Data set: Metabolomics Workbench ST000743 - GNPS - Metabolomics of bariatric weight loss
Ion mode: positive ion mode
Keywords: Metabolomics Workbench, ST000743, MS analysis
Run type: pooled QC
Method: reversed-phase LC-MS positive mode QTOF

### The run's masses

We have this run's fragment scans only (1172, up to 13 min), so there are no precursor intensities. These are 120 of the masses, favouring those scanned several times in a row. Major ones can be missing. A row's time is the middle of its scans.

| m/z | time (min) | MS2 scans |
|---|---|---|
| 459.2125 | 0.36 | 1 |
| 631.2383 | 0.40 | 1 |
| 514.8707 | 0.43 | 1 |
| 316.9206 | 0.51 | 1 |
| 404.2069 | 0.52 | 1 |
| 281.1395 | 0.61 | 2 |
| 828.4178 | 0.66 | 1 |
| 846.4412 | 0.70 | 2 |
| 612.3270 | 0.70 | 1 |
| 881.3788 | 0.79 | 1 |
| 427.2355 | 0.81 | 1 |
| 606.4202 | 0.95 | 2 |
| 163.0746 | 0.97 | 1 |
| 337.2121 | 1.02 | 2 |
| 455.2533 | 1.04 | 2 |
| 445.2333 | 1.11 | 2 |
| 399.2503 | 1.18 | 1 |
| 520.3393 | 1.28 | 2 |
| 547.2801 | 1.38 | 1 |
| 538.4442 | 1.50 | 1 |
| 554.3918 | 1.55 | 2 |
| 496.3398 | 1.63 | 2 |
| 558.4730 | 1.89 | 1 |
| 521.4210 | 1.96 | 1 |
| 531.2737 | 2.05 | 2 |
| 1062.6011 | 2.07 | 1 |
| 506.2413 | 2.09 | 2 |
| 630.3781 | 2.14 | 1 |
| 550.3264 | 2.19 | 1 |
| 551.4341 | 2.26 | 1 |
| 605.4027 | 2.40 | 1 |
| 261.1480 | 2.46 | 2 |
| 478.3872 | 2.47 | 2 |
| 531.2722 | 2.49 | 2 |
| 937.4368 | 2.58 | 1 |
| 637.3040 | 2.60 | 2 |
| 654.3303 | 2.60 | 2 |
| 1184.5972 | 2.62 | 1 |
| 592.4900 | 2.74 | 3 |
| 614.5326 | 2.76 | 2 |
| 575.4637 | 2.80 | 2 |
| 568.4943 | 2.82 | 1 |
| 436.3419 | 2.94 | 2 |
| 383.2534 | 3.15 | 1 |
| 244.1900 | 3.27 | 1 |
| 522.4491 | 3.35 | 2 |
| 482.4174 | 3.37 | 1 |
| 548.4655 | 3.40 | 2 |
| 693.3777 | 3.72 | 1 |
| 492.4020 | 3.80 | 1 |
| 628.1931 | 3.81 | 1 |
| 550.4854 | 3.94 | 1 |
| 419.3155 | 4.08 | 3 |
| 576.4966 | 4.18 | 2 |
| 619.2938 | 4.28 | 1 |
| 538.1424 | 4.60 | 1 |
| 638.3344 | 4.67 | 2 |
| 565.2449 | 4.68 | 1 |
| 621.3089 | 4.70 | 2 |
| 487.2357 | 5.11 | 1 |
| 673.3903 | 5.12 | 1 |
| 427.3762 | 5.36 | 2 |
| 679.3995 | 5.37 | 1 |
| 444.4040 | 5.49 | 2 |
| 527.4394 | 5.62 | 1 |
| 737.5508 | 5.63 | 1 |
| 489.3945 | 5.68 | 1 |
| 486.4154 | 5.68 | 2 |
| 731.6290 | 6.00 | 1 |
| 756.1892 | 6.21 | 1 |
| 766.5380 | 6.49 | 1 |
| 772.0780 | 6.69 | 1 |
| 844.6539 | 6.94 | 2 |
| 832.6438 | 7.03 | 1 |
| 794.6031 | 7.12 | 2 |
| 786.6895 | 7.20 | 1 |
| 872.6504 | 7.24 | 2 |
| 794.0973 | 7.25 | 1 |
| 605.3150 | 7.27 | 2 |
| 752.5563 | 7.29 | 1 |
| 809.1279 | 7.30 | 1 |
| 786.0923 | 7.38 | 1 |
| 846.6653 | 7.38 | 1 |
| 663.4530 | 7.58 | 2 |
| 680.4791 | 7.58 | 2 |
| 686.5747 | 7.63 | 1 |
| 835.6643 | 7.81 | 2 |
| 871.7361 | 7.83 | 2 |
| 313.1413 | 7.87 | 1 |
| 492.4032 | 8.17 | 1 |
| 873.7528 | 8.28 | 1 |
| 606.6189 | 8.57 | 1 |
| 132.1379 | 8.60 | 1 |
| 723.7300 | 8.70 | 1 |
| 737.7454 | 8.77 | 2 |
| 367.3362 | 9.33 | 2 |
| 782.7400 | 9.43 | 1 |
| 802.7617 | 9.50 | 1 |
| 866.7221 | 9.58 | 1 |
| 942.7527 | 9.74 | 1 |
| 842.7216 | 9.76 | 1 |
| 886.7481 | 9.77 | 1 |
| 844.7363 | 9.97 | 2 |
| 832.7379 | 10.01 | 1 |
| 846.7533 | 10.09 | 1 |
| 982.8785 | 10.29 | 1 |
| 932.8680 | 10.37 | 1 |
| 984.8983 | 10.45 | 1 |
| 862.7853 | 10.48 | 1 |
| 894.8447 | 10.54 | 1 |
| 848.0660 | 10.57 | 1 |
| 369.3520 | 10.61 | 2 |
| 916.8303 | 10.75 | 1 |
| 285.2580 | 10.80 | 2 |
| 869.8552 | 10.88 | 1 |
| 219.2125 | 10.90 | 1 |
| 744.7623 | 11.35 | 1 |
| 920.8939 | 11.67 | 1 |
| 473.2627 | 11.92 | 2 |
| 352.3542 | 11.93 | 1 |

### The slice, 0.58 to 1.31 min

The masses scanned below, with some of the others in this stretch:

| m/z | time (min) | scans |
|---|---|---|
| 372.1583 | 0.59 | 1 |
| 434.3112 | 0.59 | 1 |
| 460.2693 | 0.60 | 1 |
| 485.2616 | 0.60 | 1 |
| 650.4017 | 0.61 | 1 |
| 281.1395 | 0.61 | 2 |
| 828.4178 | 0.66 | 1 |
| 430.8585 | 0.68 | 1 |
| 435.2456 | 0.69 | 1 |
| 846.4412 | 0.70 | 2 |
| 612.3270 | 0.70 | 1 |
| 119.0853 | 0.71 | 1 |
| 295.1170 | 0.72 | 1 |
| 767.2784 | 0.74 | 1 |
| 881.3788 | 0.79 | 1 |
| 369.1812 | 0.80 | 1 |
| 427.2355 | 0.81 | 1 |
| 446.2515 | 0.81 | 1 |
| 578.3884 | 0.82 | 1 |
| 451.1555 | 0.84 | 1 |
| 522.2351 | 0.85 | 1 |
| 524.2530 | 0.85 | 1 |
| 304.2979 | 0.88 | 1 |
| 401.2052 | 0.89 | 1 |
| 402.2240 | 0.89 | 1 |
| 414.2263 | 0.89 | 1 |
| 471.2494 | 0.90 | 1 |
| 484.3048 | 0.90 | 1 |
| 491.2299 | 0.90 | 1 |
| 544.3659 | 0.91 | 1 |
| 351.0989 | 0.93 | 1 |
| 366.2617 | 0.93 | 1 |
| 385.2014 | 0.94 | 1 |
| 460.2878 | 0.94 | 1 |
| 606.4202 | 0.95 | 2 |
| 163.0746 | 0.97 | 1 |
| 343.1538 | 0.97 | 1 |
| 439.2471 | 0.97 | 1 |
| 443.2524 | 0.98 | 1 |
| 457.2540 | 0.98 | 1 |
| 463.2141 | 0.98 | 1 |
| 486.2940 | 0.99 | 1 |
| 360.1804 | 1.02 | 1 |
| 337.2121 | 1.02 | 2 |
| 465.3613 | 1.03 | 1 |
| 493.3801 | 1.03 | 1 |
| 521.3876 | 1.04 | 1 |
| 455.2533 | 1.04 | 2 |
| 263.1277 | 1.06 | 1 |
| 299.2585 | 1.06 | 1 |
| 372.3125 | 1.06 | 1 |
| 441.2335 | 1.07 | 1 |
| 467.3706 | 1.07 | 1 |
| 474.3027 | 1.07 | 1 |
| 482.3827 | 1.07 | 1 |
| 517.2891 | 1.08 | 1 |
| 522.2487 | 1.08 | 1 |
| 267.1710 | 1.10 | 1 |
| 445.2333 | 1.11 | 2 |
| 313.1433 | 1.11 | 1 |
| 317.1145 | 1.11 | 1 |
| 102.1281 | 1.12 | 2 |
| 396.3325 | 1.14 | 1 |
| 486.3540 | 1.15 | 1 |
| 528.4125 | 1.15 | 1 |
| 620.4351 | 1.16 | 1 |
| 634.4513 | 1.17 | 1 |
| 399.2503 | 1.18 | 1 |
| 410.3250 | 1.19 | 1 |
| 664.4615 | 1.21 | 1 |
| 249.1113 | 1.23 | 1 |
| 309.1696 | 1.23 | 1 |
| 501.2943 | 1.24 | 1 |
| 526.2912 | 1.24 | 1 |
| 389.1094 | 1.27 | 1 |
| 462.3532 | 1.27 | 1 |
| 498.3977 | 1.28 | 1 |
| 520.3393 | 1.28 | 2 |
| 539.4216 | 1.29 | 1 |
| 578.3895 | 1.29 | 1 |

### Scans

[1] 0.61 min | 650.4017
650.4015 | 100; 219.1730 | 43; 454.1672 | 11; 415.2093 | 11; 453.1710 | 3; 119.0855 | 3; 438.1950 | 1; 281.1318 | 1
Tentative formulas, best first: C37H57NNaO7+, score 0.10. Fragments with one fitting formula: 119.0855 C9H11+.

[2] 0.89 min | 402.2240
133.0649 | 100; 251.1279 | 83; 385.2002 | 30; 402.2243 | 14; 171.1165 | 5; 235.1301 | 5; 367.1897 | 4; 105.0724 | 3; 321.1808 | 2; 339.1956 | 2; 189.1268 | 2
Tentative composition C23H32NO5+. Confidence 0.67.
Assigned peaks:
  133.0649 C9H9O+
  171.1165 C13H15+
  251.1279 C14H19O4+
  367.1897 C23H27O4+ (H2O + NH3 lost)
  385.2002 C23H29O5+ (NH3 lost)
  402.2243 precursor

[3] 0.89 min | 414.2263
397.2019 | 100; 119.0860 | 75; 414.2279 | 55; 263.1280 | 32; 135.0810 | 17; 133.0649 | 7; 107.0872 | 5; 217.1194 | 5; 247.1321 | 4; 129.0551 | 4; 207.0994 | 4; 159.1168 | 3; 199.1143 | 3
C24H32NO5+; most likely C24H28O5 as [M+NH4]+. No structure assigned. Confidence 0.88.
Assigned peaks:
  119.0860 C9H11+
  133.0649 C9H9O+
  135.0810 C9H11O+
  247.1321 C15H19O3+
  263.1280 C15H19O4+
  397.2019 C24H29O5+ (NH3 lost)
  414.2279 precursor

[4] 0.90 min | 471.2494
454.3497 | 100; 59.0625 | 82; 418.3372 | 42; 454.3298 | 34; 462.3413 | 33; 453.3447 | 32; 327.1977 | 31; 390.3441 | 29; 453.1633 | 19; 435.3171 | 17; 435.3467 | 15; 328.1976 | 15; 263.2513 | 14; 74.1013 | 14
No confident match or formula.

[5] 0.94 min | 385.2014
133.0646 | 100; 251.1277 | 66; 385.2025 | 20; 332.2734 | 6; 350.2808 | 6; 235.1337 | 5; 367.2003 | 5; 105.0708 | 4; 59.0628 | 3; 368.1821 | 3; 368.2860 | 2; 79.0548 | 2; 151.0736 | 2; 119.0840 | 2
C23H29O5+; most likely C23H28O5 as [M+H]+. No structure assigned. Confidence 0.85.
Assigned peaks:
  133.0646 C9H9O+
  235.1337 C14H19O3+
  251.1277 C14H19O4+
  385.2025 precursor

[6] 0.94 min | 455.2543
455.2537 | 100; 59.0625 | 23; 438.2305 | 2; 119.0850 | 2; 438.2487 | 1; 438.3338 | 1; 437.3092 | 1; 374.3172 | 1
Composition C26H35N2O5+; not identified further. This ion alone may not settle the call.

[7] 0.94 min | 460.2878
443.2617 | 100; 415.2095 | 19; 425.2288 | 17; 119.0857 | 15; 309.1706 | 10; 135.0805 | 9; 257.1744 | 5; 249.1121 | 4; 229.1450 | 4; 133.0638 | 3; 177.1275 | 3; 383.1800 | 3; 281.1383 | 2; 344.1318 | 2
Precursor loses NH3 to 443.2617. Fragments with one fitting formula: 135.0805 C9H11O+, 119.0857 C9H11+.

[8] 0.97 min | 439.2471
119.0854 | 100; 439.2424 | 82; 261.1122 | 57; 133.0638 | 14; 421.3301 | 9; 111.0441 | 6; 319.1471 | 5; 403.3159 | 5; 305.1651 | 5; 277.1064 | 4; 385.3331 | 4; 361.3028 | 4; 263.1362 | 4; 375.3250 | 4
Fragments with one fitting formula: 119.0854 C9H11+, 111.0441 C6H7O2+.

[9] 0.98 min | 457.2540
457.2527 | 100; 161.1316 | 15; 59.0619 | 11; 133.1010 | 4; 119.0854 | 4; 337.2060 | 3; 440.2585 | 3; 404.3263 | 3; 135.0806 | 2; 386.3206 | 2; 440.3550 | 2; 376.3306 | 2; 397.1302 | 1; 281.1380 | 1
Fragments with one fitting formula: 161.1316 C12H17+, 135.0806 C9H11O+, 133.1010 C10H13+, 119.0854 C9H11+.

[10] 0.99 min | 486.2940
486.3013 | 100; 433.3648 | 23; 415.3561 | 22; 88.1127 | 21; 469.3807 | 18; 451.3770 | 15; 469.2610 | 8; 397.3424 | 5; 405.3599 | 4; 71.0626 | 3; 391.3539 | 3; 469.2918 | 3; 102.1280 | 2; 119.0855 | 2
Fragments with one fitting formula: 119.0855 C9H11+, 102.1280 C6H16N+, 88.1127 C5H14N+.

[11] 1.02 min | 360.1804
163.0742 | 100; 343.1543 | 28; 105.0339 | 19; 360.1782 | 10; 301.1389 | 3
[M+NH4]+ of C20H22O5; a weak lead is Di(propylene glycol) dibenzoate, CC(COCC(C)OC(=O)c1ccccc1)OC(=O)c1ccccc1 or something close to it. Confidence 0.58.
Chance of each structure for C20H22O5 [M+NH4]+:
  Di(propylene glycol) dibenzoate, CC(COCC(C)OC(=O)c1ccccc1)OC(=O)c1ccccc1 0.40
  3-(3-benzoyloxypropoxy)propyl benzoate, O=C(OCCCOCCCOC(=O)c1ccccc1)c1ccccc1 0.08
  2-(2-benzoyloxypropoxy)propyl benzoate, CC(COC(=O)c1ccccc1)OCC(C)OC(=O)c1ccccc1 0.04
  2-(1-benzoyloxypropan-2-yloxy)propyl benzoate, CC(COC(=O)c1ccccc1)OC(C)COC(=O)c1ccccc1 0.03
  other 0.45
Assigned peaks:
  105.0339 C7H5O+
  163.0742 C10H11O2+
  343.1543 C20H23O5+ (NH3 lost)
  360.1782 precursor

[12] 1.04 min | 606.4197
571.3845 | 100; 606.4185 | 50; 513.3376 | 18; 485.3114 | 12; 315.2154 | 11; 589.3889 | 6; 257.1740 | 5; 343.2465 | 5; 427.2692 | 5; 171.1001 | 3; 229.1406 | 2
C31H60NO10+; most likely C31H56O10 as [M+NH4]+. No structure assigned. Confidence 0.74.
Assigned peaks:
  257.1740 C14H25O4+
  315.2154 C17H31O5+
  343.2465 C19H35O5+
  571.3845 C31H55O9+ (H2O + NH3 lost)
  606.4185 precursor

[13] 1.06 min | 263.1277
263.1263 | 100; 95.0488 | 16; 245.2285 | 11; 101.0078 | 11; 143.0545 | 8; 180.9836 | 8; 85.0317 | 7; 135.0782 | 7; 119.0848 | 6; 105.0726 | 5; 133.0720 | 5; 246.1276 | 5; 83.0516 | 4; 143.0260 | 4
Composition C15H19O4+; not identified further.

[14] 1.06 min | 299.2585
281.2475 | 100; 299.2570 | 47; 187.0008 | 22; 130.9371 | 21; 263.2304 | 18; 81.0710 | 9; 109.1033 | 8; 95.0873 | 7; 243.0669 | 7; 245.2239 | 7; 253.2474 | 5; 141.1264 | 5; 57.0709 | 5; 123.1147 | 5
Tentative composition C18H35O3+. A better scan would help confirm this. Confidence 0.78.
Chance of each structure for C18H34O3 [M+H]+:
  10-Oxooctadecanoic acid, CCCCCCCCC(=O)CCCCCCCCC(=O)O 0.09
  12-Oxooctadecanoic acid, CCCCCCC(=O)CCCCCCCCCCC(=O)O 0.05
  4-Oxooctadecanoic acid, CCCCCCCCCCCCCCC(=O)CCC(=O)O 0.03
  other 0.83
Assigned peaks:
  141.1264 C9H17O+
  281.2475 C18H33O2+ (H2O lost)
  299.2570 precursor

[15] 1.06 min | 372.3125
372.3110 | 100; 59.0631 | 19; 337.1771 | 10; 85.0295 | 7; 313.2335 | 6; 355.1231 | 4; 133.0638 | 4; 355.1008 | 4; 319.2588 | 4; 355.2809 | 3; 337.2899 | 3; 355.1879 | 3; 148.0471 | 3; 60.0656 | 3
No confident match or formula.

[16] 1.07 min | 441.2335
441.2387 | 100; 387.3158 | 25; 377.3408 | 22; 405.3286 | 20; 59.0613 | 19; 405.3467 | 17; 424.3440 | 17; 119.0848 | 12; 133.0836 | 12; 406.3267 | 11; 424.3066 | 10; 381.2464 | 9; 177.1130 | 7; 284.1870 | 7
Fragments with one fitting formula: 119.0848 C9H11+.

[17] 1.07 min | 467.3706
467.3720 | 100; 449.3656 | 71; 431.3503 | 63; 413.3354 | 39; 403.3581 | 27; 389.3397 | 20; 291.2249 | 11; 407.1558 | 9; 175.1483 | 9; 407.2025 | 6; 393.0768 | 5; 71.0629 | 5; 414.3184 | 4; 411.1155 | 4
Tentative composition C28H51O5+. A better scan would help confirm this.

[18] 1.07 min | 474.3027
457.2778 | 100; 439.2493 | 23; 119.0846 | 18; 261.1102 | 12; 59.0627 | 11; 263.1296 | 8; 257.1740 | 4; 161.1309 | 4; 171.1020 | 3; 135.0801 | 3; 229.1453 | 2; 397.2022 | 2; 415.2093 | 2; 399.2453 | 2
Precursor loses NH3 to 457.2778. Fragments with one fitting formula: 119.0846 C9H11+.

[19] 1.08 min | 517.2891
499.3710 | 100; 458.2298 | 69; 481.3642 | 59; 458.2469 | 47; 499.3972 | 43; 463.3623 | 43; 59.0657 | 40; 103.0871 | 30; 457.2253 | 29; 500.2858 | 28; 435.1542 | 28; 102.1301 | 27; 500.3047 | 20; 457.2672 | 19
Precursor loses C2H4O2 to 457.2672. Fragments with one fitting formula: 103.0871 C4H11N2O+.

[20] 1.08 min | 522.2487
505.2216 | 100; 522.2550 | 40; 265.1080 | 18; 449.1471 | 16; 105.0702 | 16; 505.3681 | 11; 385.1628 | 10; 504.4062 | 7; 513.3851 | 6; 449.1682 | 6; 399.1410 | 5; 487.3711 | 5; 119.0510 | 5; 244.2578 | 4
Tentative formulas, best first: C30H36NO7+, score 0.81. If C30H36NO7+: fragment formulas: 505.2216 C30H33O7+, 399.1410 C22H23O7+, 385.1628 C22H25O6+, 265.1080 C14H17O5+, 105.0702 C8H9+. Precursor loses NH3 to 505.2216.

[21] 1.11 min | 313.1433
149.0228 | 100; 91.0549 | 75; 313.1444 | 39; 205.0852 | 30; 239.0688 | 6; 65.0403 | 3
[M+H]+ of C19H20O4; probably Benzyl butyl phthalate, CCCCOC(=O)c1ccccc1C(=O)OCc1ccccc1 or a near isomer. Confidence 0.81. Class: Benzene and substituted derivatives.
Chance of each structure for C19H20O4 [M+H]+:
  Benzyl butyl phthalate, CCCCOC(=O)c1ccccc1C(=O)OCc1ccccc1 0.45
  other 0.55
Assigned peaks:
  91.0549 C7H7+
  149.0228 C8H5O3+
  205.0852 C12H13O3+
  239.0688 C15H11O3+ (C4H10O lost)
  313.1444 precursor

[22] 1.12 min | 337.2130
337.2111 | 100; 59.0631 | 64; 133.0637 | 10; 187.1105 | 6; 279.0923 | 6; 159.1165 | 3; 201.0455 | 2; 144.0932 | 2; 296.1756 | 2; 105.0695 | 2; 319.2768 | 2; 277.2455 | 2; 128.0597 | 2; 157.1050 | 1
Tentative composition C18H34KO3+. This ion alone may not settle the call.

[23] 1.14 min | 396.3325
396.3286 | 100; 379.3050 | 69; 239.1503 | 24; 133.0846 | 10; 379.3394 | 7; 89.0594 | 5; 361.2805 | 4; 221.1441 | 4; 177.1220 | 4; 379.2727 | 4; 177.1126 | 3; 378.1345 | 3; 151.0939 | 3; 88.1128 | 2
Precursor loses NH3 to 379.3050. Fragments with one fitting formula: 89.0594 C4H9O2+.

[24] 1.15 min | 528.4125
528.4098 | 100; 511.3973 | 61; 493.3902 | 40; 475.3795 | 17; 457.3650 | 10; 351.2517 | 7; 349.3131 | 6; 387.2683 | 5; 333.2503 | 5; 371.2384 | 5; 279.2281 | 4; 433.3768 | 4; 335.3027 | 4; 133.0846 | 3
Tentative composition C26H58NO9+. A better scan would help confirm this.

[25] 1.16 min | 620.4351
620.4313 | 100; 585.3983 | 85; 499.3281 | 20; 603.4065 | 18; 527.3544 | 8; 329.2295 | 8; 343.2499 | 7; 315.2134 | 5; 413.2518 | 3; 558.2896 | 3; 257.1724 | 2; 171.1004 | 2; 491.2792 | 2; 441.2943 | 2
Precursor loses NH3 to 603.4065, H2O + NH3 to 585.3983.

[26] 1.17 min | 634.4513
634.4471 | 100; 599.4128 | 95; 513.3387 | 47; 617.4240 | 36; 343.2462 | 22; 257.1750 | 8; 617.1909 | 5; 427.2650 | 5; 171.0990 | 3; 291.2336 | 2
C33H64NO10+; most likely C33H60O10 as [M+NH4]+. No structure assigned. Confidence 0.73.
Chance of each structure for C33H60O10 [M+NH4]+:
  CC(C)(CO)COC(=O)CCCCCCCC(=O)OCC(C)(C)COC(=O)CCCCCCCC(=O)OCC(C)(C)CO (in silico) 0.17
  other 0.83
Assigned peaks:
  257.1750 C14H25O4+
  343.2462 C19H35O5+
  599.4128 C33H59O9+ (H2O + NH3 lost)
  617.4240 C33H61O10+ (NH3 lost)
  634.4471 precursor

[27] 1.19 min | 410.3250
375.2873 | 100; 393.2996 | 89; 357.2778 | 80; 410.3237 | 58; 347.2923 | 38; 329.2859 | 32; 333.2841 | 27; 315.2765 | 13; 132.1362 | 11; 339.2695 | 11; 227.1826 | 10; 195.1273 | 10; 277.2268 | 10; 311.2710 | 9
Tentative composition C24H44NO4+. Confidence 0.54.
Assigned peaks:
  311.2710 C23H35+
  339.2695 C24H35O+
  347.2923 C23H39O2+ (CH5NO2 lost)
  357.2778 C24H37O2+ (2 H2O + NH3 lost)
  375.2873 C24H39O3+ (H2O + NH3 lost)
  393.2996 C24H41O4+ (NH3 lost)
  410.3237 precursor

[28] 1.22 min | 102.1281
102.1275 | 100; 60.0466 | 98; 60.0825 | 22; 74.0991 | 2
Tentative composition C6H16N+.

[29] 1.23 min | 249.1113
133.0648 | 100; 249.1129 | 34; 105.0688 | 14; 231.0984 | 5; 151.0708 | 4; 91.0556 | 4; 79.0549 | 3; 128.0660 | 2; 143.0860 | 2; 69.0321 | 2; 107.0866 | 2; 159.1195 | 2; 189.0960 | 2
Tentative formulas, best first: C14H17O4+, score 0.92. If right, neutral C14H16O4, [M+H]+. If C14H17O4+: fragment formulas: 133.0648 C9H9O+, 105.0688 C8H9+.

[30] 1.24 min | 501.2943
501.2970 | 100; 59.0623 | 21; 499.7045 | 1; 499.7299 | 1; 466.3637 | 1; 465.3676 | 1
Tentative composition C28H41N2O6+. This ion alone may not settle the call.

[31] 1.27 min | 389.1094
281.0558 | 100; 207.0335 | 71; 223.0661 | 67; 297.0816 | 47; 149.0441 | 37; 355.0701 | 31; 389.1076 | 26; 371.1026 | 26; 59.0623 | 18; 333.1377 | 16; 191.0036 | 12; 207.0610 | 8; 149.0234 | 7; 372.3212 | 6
Reads as siloxane background ion. A better scan would help confirm this. Confidence 0.92.

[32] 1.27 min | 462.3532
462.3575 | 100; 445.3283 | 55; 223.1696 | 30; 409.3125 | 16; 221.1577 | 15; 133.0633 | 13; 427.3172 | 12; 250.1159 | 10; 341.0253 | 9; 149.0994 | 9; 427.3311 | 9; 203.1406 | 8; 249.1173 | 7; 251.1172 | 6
Tentative formulas, best first: C23H48N3O6+, score 0.27. Precursor loses NH3 to 445.3283, H2O + NH3 to 427.3172.

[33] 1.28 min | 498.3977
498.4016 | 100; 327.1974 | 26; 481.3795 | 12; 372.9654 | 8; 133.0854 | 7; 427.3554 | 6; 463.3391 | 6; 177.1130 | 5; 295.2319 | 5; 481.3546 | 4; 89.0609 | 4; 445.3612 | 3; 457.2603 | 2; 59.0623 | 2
Tentative composition C25H56NO8+. A better scan would help confirm this.

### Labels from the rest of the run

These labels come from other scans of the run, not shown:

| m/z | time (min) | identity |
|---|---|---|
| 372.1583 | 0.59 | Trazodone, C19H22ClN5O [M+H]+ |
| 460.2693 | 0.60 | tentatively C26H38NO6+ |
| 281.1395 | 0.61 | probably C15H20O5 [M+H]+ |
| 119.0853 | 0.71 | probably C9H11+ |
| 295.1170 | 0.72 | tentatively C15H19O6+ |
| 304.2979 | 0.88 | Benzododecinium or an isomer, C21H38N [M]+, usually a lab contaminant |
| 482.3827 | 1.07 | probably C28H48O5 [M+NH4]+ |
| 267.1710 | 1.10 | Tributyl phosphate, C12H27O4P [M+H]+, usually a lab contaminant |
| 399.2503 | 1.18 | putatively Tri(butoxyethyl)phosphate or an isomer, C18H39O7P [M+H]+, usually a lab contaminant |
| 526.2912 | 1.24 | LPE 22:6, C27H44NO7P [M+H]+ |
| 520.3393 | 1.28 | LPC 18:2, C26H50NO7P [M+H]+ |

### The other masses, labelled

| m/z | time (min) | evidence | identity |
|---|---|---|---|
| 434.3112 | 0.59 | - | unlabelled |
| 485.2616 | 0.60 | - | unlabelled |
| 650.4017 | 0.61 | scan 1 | unlabelled |
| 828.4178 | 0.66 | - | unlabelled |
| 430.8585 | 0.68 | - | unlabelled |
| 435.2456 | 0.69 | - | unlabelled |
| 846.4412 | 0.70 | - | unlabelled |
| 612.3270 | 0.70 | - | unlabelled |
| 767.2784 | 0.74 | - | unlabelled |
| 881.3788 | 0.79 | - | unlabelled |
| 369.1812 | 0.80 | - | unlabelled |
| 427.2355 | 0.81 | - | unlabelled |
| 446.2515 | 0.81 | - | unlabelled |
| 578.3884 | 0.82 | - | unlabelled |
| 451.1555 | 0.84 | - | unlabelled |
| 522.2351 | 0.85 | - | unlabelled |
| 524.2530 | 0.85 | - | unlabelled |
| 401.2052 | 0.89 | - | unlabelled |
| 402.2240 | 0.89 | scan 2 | tentatively C23H32NO5+ |
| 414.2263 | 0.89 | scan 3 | probably C24H28O5 [M+NH4]+ |
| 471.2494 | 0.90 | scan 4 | unlabelled |
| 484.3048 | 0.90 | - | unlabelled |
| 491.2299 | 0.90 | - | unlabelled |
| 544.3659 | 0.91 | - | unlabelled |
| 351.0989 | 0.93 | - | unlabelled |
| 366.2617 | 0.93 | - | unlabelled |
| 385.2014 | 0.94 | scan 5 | probably C23H28O5 [M+H]+ |
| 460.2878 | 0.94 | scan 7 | unlabelled |
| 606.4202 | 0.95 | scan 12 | probably C31H56O10 [M+NH4]+ |
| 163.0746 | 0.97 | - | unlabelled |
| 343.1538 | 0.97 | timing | probably [M+H]+ of the molecule that gives 360.1804 (tentatively Di(propylene glycol) dibenzoate or an isomer), usually a lab contaminant |
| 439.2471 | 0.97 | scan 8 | unlabelled |
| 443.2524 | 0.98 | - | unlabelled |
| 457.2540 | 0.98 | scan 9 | unlabelled |
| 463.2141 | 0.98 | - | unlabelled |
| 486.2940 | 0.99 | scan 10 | unlabelled |
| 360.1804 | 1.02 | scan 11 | tentatively Di(propylene glycol) dibenzoate or an isomer, C20H22O5 [M+NH4]+, usually a lab contaminant |
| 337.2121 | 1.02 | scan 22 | tentatively C18H34KO3+ |
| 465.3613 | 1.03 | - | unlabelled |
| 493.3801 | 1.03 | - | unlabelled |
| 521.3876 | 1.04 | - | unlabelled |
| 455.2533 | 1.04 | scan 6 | probably C26H35N2O5+ |
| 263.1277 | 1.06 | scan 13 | probably C15H19O4+ |
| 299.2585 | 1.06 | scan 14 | tentatively C18H35O3+ |
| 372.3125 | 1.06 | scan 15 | unlabelled |
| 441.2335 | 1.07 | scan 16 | unlabelled |
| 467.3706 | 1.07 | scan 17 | tentatively C28H51O5+ |
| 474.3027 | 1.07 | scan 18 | unlabelled |
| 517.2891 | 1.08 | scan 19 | unlabelled |
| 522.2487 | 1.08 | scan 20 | unlabelled |
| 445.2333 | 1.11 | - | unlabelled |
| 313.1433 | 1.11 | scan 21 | likely Benzyl butyl phthalate or an isomer, C19H20O4 [M+H]+, usually a lab contaminant |
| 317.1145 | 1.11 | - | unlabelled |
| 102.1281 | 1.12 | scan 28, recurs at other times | tentatively C6H16N+ (perhaps background, or a peak's tail) |
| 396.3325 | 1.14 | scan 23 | unlabelled |
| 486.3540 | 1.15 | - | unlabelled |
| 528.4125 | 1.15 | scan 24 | tentatively C26H58NO9+ |
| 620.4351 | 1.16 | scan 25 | unlabelled |
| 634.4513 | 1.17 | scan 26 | probably C33H60O10 [M+NH4]+ |
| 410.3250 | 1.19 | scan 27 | tentatively C24H44NO4+ |
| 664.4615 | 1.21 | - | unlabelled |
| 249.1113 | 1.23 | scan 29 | unlabelled |
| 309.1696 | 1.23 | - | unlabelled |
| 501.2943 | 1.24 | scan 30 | tentatively C28H41N2O6+ |
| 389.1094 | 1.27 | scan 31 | probably a siloxane background ion |
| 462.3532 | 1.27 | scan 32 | unlabelled |
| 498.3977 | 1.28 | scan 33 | tentatively C25H56NO8+ |
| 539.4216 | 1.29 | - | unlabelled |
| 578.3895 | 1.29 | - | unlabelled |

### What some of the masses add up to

- At 1.02 min, 2 masses probably come from one molecule, tentatively Di(propylene glycol) dibenzoate or an isomer (C20H22O5), usually a lab contaminant: 360.1804 [M+NH4]+ and 343.1538 [M+H]+.